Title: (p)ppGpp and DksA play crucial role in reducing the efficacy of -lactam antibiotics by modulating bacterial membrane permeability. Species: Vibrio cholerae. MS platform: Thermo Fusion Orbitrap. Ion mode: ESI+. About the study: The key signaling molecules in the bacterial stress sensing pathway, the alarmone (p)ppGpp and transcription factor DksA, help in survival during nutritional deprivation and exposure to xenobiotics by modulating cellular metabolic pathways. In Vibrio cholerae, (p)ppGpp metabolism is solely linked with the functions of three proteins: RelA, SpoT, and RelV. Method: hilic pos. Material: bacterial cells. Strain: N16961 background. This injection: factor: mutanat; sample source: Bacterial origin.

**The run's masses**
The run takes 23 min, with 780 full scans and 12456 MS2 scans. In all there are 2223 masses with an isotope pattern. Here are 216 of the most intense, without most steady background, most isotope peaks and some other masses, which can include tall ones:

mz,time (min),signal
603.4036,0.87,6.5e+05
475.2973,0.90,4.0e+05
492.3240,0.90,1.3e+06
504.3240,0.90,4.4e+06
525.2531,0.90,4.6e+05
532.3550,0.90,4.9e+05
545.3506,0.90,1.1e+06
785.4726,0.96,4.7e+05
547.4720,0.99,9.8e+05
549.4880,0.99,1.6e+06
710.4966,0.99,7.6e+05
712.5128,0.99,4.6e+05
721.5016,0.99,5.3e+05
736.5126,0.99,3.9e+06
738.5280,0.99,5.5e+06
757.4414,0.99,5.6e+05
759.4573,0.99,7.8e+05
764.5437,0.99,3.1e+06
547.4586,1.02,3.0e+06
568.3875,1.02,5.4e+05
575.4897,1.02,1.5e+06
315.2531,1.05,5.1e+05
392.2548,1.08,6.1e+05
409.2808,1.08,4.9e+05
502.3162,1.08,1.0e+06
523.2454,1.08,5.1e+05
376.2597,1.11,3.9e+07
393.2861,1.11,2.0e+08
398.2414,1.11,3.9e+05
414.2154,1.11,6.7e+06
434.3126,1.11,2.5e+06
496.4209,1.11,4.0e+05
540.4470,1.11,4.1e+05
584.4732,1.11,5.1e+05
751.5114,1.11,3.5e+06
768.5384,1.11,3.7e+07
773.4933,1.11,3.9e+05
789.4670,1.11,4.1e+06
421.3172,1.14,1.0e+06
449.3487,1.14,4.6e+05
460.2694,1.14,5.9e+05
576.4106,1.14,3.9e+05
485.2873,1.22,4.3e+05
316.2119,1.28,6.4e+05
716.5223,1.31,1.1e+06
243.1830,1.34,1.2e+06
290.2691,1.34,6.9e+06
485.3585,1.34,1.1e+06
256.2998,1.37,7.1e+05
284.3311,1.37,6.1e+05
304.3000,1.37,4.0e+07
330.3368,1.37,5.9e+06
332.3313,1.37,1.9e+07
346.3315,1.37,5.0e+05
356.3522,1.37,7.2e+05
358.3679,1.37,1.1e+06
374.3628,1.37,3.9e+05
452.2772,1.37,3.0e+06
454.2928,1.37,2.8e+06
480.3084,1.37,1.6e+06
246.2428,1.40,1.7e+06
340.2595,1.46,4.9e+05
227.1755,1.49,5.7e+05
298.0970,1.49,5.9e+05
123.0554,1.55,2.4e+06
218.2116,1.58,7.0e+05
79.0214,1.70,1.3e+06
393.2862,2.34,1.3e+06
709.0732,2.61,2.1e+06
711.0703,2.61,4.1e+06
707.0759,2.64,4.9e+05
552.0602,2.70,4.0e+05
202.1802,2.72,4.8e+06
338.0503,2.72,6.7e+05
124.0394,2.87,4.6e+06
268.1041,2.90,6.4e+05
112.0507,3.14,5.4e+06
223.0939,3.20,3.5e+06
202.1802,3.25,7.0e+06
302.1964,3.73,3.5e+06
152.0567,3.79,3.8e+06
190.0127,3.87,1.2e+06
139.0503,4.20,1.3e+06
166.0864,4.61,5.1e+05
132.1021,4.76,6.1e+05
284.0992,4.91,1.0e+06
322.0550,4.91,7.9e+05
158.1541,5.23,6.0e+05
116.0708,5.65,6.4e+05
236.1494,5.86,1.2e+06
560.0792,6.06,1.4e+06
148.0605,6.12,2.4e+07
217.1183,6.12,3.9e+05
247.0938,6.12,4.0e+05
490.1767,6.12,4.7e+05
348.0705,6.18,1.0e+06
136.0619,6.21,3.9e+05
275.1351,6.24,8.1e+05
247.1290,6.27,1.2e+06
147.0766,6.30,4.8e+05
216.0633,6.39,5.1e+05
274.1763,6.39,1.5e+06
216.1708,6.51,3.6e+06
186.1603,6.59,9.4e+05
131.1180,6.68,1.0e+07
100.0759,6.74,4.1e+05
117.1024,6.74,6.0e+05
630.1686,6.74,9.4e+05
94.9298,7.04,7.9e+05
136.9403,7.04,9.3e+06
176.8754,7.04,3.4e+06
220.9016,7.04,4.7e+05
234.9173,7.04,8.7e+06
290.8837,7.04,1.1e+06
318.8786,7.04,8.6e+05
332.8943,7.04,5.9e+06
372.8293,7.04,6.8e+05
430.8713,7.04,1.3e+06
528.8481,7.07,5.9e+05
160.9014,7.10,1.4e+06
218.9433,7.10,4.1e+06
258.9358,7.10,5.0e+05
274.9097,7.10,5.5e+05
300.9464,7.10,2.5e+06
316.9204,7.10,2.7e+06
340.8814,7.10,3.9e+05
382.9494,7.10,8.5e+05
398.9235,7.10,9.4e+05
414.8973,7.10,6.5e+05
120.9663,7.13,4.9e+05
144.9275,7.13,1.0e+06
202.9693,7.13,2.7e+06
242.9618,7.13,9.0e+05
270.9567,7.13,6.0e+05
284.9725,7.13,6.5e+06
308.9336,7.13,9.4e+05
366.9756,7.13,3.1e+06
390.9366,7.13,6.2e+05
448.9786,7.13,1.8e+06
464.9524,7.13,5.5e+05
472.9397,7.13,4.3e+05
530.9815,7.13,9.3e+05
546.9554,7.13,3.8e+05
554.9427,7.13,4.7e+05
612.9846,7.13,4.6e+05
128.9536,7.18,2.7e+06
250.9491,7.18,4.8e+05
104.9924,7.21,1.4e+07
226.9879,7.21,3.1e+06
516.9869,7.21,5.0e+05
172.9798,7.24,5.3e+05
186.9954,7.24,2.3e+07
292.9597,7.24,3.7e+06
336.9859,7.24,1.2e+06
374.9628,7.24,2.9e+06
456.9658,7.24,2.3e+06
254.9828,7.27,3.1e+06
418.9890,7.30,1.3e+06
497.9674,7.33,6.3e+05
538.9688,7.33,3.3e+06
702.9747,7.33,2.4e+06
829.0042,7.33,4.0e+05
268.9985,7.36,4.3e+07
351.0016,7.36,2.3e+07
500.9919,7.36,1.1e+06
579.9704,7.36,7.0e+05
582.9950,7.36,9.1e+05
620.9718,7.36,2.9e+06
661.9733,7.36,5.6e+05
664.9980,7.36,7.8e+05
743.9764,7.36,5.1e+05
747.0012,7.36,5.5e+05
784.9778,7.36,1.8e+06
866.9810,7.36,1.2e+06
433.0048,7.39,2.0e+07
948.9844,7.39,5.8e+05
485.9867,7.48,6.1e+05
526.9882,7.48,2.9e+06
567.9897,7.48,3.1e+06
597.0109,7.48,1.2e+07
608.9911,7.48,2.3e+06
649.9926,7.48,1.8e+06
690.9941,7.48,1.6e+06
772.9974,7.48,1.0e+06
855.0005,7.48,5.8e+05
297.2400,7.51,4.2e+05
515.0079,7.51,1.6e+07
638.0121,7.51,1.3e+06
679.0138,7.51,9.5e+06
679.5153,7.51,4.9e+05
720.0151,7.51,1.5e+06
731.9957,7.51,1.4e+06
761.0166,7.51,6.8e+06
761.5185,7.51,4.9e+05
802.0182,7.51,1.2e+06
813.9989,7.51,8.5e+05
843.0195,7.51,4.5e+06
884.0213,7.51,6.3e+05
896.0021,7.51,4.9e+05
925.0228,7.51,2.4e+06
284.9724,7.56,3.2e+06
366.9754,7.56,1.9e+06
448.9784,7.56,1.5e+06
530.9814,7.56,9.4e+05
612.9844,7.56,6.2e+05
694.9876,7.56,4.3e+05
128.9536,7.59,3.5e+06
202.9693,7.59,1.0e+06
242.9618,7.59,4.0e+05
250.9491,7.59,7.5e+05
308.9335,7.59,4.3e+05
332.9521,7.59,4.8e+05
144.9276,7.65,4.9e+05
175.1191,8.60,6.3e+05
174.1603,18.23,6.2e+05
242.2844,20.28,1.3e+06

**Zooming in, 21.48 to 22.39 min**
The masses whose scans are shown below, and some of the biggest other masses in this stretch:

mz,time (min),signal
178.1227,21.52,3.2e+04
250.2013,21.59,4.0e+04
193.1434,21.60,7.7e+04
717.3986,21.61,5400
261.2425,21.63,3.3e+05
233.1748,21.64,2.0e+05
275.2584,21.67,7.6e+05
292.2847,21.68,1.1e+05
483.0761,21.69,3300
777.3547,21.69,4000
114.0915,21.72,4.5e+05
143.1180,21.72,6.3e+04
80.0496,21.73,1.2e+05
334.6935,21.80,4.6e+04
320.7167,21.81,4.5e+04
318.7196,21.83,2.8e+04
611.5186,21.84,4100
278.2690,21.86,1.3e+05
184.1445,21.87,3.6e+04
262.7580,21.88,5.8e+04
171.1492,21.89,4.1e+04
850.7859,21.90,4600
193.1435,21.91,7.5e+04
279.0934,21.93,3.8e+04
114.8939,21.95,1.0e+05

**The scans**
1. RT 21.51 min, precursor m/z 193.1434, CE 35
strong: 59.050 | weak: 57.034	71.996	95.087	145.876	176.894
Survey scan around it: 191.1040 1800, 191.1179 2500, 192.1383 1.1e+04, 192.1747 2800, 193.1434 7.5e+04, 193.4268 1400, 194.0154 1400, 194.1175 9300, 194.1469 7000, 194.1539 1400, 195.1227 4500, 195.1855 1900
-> Ion C9H21O4+, likely [M+H]+ of C9H20O4; structure open. Confidence 0.97. Class: Organooxygen compounds.
Candidates for C9H20O4 [M+H]+, with the chance of each:
19% 2-[2-(2-hydroxypropoxy)propoxy]propan-1-ol, CC(O)COC(C)COC(C)CO
10% 1-[2-(2-hydroxypropoxy)propoxy]propan-2-ol, CC(O)COCC(C)OCC(C)O
7% 3-[3-(3-hydroxypropoxy)propoxy]propan-1-ol, OCCCOCCCOCCCO
64% not listed
Peak formulas, by exact mass:
57.034 C3H5O+
59.050 C3H7O+
95.087 C7H11+

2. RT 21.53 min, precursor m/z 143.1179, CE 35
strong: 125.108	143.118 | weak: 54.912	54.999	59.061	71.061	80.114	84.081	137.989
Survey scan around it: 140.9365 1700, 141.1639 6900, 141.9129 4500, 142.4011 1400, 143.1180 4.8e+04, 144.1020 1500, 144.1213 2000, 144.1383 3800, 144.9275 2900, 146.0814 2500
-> Ion formula C7H15N2O+; adduct and structure open. Confidence 0.92.
Candidates for C7H14N2O [M+H]+, with the chance of each:
12% CN1C=NC(C)(CO)CC1 (in silico)
4% 2,3-dimethyl-2,3-diazabicyclo[2.2.1]heptan-7-ol, CN1C2CCC(C2O)N1C
84% not listed
Peak formulas, by exact mass:
59.061 C2H7N2+ loss of C5H8O
71.061 C3H7N2+ loss of C4H8O
84.081 C5H10N+ loss of C2H5NO
125.108 C7H13N2+ loss of H2O
143.118 C7H15N2O+ precursor

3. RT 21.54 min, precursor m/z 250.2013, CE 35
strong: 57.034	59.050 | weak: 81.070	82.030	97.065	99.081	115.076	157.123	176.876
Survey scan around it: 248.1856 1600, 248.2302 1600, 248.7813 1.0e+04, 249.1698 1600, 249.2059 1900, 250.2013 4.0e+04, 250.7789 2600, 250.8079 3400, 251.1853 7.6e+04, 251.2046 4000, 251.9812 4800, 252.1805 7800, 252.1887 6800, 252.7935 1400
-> Best ion formula, uncertain: C12H28NO4+. Confidence 0.67.
Peak formulas, by exact mass:
57.034 C3H5O+
59.050 C3H7O+
81.070 C6H9+
97.065 C6H9O+
99.081 C6H11O+
115.076 C6H11O2+
157.123 C9H17O2+

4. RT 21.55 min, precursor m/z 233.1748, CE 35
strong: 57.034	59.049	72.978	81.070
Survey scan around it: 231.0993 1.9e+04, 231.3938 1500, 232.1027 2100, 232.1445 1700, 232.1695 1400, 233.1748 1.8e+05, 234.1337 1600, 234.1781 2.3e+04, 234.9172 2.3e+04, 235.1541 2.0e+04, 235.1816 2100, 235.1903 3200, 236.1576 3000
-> Ion formula C12H25O4+; adduct and structure open. Confidence 0.97.
Candidates for C12H24O4 [M+H]+, with the chance of each:
7% C=CCOCC(C)OCC(C)OCC(C)O
7% 3-[3-(3-prop-2-enoxypropoxy)propoxy]propan-1-ol, C=CCOCCCOCCCOCCCO
4% CC=COC(C)COCC(C)OCC(C)O (in silico)
82% not listed
Peak formulas, by exact mass:
57.034 C3H5O+
59.049 C3H7O+
81.070 C6H9+

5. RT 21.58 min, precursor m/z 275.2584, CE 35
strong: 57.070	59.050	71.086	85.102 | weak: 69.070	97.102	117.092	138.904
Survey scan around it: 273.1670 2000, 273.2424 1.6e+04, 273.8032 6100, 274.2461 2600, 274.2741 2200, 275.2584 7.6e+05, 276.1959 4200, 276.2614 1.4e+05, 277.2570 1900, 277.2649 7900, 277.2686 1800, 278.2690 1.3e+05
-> Ion C16H35O3+, likely [M+H]+ of C16H34O3; structure open. Confidence 0.99.
Candidates for C16H34O3 [M+H]+, with the chance of each:
11% 1-(1-decoxypropan-2-yloxy)propan-2-ol, CCCCCCCCCCOCC(C)OCC(C)O
8% CC(C)CCCC(C)CCOCC(C)OCC(C)O (in silico)
81% not listed
Peak formulas, by exact mass:
57.070 C4H9+
59.050 C3H7O+
69.070 C5H9+
71.086 C5H11+
85.102 C6H13+
117.092 C6H13O2+

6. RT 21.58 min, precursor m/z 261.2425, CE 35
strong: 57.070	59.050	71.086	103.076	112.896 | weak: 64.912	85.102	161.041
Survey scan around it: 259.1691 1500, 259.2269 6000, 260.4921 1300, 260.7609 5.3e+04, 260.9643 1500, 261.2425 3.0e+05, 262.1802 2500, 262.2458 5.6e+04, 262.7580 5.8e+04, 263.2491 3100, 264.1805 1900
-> Ion C15H33O3+, likely [M+H]+ of C15H32O3; structure open. Confidence 0.97. Class: Organooxygen compounds.
Candidates for C15H32O3 [M+H]+, with the chance of each:
45% 1-[2-(2-methoxyethoxy)ethoxy]decane, CCCCCCCCCCOCCOCCOC
55% not listed
Peak formulas, by exact mass:
57.070 C4H9+
59.050 C3H7O+
71.086 C5H11+
85.102 C6H13+
103.076 C5H11O2+

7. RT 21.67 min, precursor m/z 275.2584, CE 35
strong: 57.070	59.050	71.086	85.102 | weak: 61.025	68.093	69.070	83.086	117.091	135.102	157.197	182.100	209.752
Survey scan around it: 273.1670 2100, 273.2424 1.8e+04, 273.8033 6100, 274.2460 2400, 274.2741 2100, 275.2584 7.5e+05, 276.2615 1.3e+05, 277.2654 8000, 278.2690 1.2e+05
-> Ion C16H35O3+, likely [M+H]+ of C16H34O3; structure open. Confidence 0.99.
Candidates for C16H34O3 [M+H]+, with the chance of each:
11% 1-(1-decoxypropan-2-yloxy)propan-2-ol, CCCCCCCCCCOCC(C)OCC(C)O
8% CC(C)CCCC(C)CCOCC(C)OCC(C)O (in silico)
81% not listed
Peak formulas, by exact mass:
57.070 C4H9+
59.050 C3H7O+
69.070 C5H9+
71.086 C5H11+
85.102 C6H13+
117.091 C6H13O2+

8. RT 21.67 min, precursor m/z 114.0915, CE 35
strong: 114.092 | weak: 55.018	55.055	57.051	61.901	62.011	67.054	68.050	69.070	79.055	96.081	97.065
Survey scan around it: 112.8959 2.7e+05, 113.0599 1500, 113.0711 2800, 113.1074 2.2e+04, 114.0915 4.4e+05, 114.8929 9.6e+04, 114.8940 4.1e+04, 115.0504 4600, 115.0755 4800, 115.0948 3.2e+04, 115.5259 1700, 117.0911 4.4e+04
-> Ion formula C6H12NO+; adduct and structure open. Confidence 1.00.
Peak formulas, by exact mass:
55.018 C3H3O+ loss of C3H9N
55.055 C4H7+ loss of C2H5NO
67.054 C5H7+ loss of CH5NO
68.050 C4H6N+ loss of C2H6O
69.070 C5H9+ loss of CH3NO
79.055 C6H7+ loss of H2O + NH3
96.081 C6H10N+ loss of H2O
97.065 C6H9O+ loss of NH3
114.092 C6H12NO+ precursor

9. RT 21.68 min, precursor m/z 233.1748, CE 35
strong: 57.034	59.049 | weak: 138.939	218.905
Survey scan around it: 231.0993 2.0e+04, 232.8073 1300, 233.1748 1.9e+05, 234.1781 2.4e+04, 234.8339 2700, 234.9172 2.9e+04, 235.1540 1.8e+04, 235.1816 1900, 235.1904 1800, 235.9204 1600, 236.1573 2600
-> Ion formula C12H25O4+; adduct and structure open. Confidence 0.97.
Candidates, with the chance of each:
7% CC=COC(C)COCC(C)OCC(C)O as [M+H]+ (in silico)
4% Tetrapropylene glycol, CC(O)COC(C)COC(C)COC(C)CO as [M+H-H2O]+
89% not listed
Peak formulas, by exact mass:
57.034 C3H5O+
59.049 C3H7O+

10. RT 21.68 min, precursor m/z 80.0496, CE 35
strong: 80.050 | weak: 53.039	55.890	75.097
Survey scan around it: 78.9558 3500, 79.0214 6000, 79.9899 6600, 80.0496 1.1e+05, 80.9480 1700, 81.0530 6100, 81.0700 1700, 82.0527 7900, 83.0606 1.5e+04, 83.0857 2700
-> Ion formula C5H6N+; adduct and structure open. Confidence 1.00.
Peak formulas, by exact mass:
53.039 C4H5+ loss of HCN
80.050 C5H6N+ precursor

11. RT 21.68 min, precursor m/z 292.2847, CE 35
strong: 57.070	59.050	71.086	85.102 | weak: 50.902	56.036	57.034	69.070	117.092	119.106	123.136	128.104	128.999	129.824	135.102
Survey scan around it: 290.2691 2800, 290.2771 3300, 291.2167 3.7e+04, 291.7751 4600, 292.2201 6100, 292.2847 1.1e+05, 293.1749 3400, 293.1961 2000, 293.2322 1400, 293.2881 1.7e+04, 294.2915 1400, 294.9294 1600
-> Ion C16H38NO3+, likely [M+NH4]+ of C16H34O3; structure open. Confidence 0.95.
Peak formulas, by exact mass:
57.070 C4H9+
59.050 C3H7O+
71.086 C5H11+
85.102 C6H13+
117.092 C6H13O2+
135.102 C6H15O3+

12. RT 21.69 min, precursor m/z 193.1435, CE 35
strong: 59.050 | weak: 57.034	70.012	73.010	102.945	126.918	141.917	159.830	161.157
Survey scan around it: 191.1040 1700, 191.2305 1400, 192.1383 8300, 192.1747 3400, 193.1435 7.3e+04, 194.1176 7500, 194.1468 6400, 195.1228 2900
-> Ion formula C9H21O4+; adduct and structure open. Confidence 0.91.
Candidates for C9H20O4 [M+H]+, with the chance of each:
26% 2-[2-(2-hydroxypropoxy)propoxy]propan-1-ol, CC(O)COC(C)COC(C)CO
4% CC(CO)OCCCOCCCO (in silico)
70% not listed
Peak formulas, by exact mass:
57.034 C3H5O+
59.050 C3H7O+

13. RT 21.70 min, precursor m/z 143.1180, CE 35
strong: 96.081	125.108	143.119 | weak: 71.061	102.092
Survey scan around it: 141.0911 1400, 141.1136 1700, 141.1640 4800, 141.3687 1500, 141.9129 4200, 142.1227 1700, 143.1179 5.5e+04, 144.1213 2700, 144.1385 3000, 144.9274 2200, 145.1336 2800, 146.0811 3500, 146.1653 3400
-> Ion formula C7H15N2O+; adduct and structure open. Confidence 1.00.
Peak formulas, by exact mass:
71.061 C3H7N2+ loss of C4H8O
96.081 C6H10N+ loss of CH5NO
102.092 C5H12NO+ loss of C2H3N
125.108 C7H13N2+ loss of H2O
143.119 C7H15N2O+ precursor

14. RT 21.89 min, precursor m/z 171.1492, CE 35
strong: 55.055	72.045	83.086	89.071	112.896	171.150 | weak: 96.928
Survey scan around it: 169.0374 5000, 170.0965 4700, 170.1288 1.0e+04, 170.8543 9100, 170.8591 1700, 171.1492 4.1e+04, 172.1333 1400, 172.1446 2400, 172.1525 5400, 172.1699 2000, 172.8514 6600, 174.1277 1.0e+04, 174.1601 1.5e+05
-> Tentatively 3-Cyclohexyl-1,1-dimethylurea, CN(C)C(=O)NC1CCCCC1 (C9H18N2O, [M+H]+). Confidence 0.60.
Candidates for C9H18N2O [M+H]+, with the chance of each:
60% 3-Cyclohexyl-1,1-dimethylurea, CN(C)C(=O)NC1CCCCC1
5% N,N,4,4,6-pentamethyl-5,6-dihydro-1,3-oxazin-2-amine, CC1CC(C)(C)N=C(N(C)C)O1
35% not listed
Peak formulas, by exact mass:
55.055 C4H7+
72.045 C3H6NO+ loss of C6H13N
83.086 C6H11+ loss of C3H8N2O
89.071 C3H9N2O+ loss of C6H10
171.150 C9H19N2O+ precursor

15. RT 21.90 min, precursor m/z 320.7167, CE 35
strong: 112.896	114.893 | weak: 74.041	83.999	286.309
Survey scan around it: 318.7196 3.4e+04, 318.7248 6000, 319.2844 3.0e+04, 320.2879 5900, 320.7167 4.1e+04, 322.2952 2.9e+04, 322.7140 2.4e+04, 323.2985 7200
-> Likely inorganic or metal-containing ion. Confidence 0.65.

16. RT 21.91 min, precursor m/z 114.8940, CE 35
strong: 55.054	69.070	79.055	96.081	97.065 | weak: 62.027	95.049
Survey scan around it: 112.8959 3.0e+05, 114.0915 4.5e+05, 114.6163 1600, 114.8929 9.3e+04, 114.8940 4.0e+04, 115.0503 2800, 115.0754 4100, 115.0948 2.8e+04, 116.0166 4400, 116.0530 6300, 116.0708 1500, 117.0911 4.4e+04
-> No formula scored well. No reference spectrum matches.

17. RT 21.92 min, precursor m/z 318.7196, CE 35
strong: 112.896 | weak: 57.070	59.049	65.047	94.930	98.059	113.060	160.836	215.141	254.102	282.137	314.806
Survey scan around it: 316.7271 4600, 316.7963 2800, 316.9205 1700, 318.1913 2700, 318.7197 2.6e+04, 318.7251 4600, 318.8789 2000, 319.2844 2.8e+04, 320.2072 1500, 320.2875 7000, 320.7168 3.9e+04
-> Likely inorganic or metal-containing ion. Confidence 0.80. The spectrum may be mixed.

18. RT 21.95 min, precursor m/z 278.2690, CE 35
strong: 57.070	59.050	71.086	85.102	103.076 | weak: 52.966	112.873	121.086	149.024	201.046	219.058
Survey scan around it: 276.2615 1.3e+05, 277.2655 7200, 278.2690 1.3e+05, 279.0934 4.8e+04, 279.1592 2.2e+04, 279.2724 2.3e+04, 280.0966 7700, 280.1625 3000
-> Tentatively 1-[2-(2-methoxyethoxy)ethoxy]decane, CCCCCCCCCCOCCOCCOC or a related isomer (C15H32O3, [M+NH4]+). Confidence 0.52. Class: Organooxygen compounds.
Peak formulas, by exact mass:
57.070 C4H9+
59.050 C3H7O+
71.086 C5H11+
85.102 C6H13+
103.076 C5H11O2+
121.086 C5H13O3+

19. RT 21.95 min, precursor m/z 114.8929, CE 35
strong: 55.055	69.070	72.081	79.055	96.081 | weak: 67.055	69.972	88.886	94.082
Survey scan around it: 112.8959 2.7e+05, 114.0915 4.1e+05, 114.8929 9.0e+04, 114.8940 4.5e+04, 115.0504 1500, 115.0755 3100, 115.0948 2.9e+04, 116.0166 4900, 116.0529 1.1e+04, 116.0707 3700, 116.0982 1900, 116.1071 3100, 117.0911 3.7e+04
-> No formula scored well. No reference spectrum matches.

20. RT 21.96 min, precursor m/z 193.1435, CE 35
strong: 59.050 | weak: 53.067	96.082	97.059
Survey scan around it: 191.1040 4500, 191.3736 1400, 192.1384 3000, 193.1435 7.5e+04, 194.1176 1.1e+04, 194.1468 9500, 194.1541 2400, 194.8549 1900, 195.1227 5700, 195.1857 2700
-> Ion C9H21O4+, likely [M+H]+ of C9H20O4; structure open. Confidence 0.71.
Peak formulas, by exact mass:
59.050 C3H7O+

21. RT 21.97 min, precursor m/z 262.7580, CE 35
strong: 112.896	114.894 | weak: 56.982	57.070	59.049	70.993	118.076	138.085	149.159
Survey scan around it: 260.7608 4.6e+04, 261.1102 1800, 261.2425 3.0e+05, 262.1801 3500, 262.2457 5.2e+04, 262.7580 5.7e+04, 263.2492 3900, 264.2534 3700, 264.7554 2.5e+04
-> No formula scored well. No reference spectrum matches. The spectrum may be mixed.

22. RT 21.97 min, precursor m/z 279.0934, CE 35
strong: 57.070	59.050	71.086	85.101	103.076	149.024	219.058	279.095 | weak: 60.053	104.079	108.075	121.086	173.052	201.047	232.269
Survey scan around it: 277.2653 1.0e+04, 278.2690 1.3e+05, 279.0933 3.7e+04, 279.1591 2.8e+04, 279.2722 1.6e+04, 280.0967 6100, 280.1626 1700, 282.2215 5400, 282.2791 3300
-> Best ion formula, uncertain: C18H16OP+. The spectrum may be mixed.

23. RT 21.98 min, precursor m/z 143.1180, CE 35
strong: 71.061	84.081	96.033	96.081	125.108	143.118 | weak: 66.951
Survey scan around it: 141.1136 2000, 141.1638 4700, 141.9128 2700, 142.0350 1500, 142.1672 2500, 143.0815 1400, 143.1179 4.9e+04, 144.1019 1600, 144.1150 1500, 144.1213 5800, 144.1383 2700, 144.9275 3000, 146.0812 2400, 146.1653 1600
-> Ion C7H15N2O+, likely [M+H]+ of C7H14N2O; structure open. Confidence 0.83.
Peak formulas, by exact mass:
71.061 C3H7N2+ loss of C4H8O
84.081 C5H10N+ loss of C2H5NO
96.081 C6H10N+ loss of CH5NO
125.108 C7H13N2+ loss of H2O
143.118 C7H15N2O+ precursor

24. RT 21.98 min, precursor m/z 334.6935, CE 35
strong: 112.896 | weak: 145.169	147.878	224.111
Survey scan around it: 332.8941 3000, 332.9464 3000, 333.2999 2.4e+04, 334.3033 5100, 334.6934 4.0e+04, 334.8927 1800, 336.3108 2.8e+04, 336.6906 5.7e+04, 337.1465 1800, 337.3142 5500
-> Likely inorganic or metal-containing ion. Confidence 0.65.

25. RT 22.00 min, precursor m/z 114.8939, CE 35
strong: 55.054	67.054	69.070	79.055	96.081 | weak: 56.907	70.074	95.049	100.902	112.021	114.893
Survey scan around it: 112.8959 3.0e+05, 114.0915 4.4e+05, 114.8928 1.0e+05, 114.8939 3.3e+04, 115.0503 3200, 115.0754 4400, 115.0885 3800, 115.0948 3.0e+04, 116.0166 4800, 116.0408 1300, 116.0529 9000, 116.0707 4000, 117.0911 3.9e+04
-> No formula scored well. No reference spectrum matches.

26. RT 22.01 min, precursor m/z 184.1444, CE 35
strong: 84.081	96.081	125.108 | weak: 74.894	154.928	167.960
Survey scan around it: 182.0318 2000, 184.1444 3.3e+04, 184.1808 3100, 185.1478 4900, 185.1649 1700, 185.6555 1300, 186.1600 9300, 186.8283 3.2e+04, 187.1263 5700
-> Best ion formula, uncertain: C9H18N3O+. Confidence 0.82.
Peak formulas, by exact mass:
84.081 C5H10N+
96.081 C6H10N+ loss of C3H8N2O
125.108 C7H13N2+ loss of C2H5NO

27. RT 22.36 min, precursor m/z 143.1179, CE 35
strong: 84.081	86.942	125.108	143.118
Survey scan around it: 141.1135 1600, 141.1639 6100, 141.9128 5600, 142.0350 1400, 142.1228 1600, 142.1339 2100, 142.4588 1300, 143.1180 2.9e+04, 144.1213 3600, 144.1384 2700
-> Ion C7H15N2O+, likely [M+H]+ of C7H14N2O; structure open. Confidence 0.77.
Peak formulas, by exact mass:
84.081 C5H10N+ loss of C2H5NO
125.108 C7H13N2+ loss of H2O
143.118 C7H15N2O+ precursor

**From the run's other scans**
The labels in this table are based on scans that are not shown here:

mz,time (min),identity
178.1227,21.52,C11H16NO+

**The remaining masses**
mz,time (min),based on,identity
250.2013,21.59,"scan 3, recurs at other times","tentatively C12H28NO4+ (perhaps background, or a peak's tail)"
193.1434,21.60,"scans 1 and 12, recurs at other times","probably C9H20O4 [M+H]+ (perhaps background, or a peak's tail)"
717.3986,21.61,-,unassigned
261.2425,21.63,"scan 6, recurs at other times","probably C15H32O3 [M+H]+ (perhaps background, or a peak's tail)"
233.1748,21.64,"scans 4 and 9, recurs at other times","C12H25O4+ (perhaps background, or a peak's tail)"
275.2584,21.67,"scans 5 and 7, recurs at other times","probably C16H34O3 [M+H]+ (perhaps background, or a peak's tail)"
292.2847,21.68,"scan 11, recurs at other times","probably C16H34O3 [M+NH4]+ (perhaps background, or a peak's tail)"
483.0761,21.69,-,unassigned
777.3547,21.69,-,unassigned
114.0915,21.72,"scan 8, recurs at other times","C6H12NO+ (perhaps background, or a peak's tail)"
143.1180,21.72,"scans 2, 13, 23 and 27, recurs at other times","probably C7H14N2O [M+H]+ (perhaps background, or a peak's tail)"
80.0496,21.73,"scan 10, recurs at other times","C5H6N+ (perhaps background, or a peak's tail)"
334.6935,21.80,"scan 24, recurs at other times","probably an inorganic or metal-containing ion (perhaps background, or a peak's tail)"
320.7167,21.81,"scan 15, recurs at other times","probably an inorganic or metal-containing ion (perhaps background, or a peak's tail)"
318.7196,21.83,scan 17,probably an inorganic or metal-containing ion
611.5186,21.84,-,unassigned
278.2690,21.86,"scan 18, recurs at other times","tentatively 1-[2-(2-methoxyethoxy)ethoxy]decane or an isomer, C15H32O3 [M+NH4]+, usually a lab contaminant (perhaps background, or a peak's tail)"
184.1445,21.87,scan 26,tentatively C9H18N3O+
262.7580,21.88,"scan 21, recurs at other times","unassigned (perhaps background, or a peak's tail)"
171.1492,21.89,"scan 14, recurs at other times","tentatively 3-Cyclohexyl-1,1-dimethylurea, C9H18N2O [M+H]+ (perhaps background, or a peak's tail)"
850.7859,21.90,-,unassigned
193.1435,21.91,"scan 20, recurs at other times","probably C9H20O4 [M+H]+ (perhaps background, or a peak's tail)"
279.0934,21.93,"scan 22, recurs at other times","tentatively C18H16OP+ (the spectrum may be mixed) (perhaps background, or a peak's tail)"
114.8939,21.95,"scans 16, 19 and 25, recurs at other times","unassigned (perhaps background, or a peak's tail)"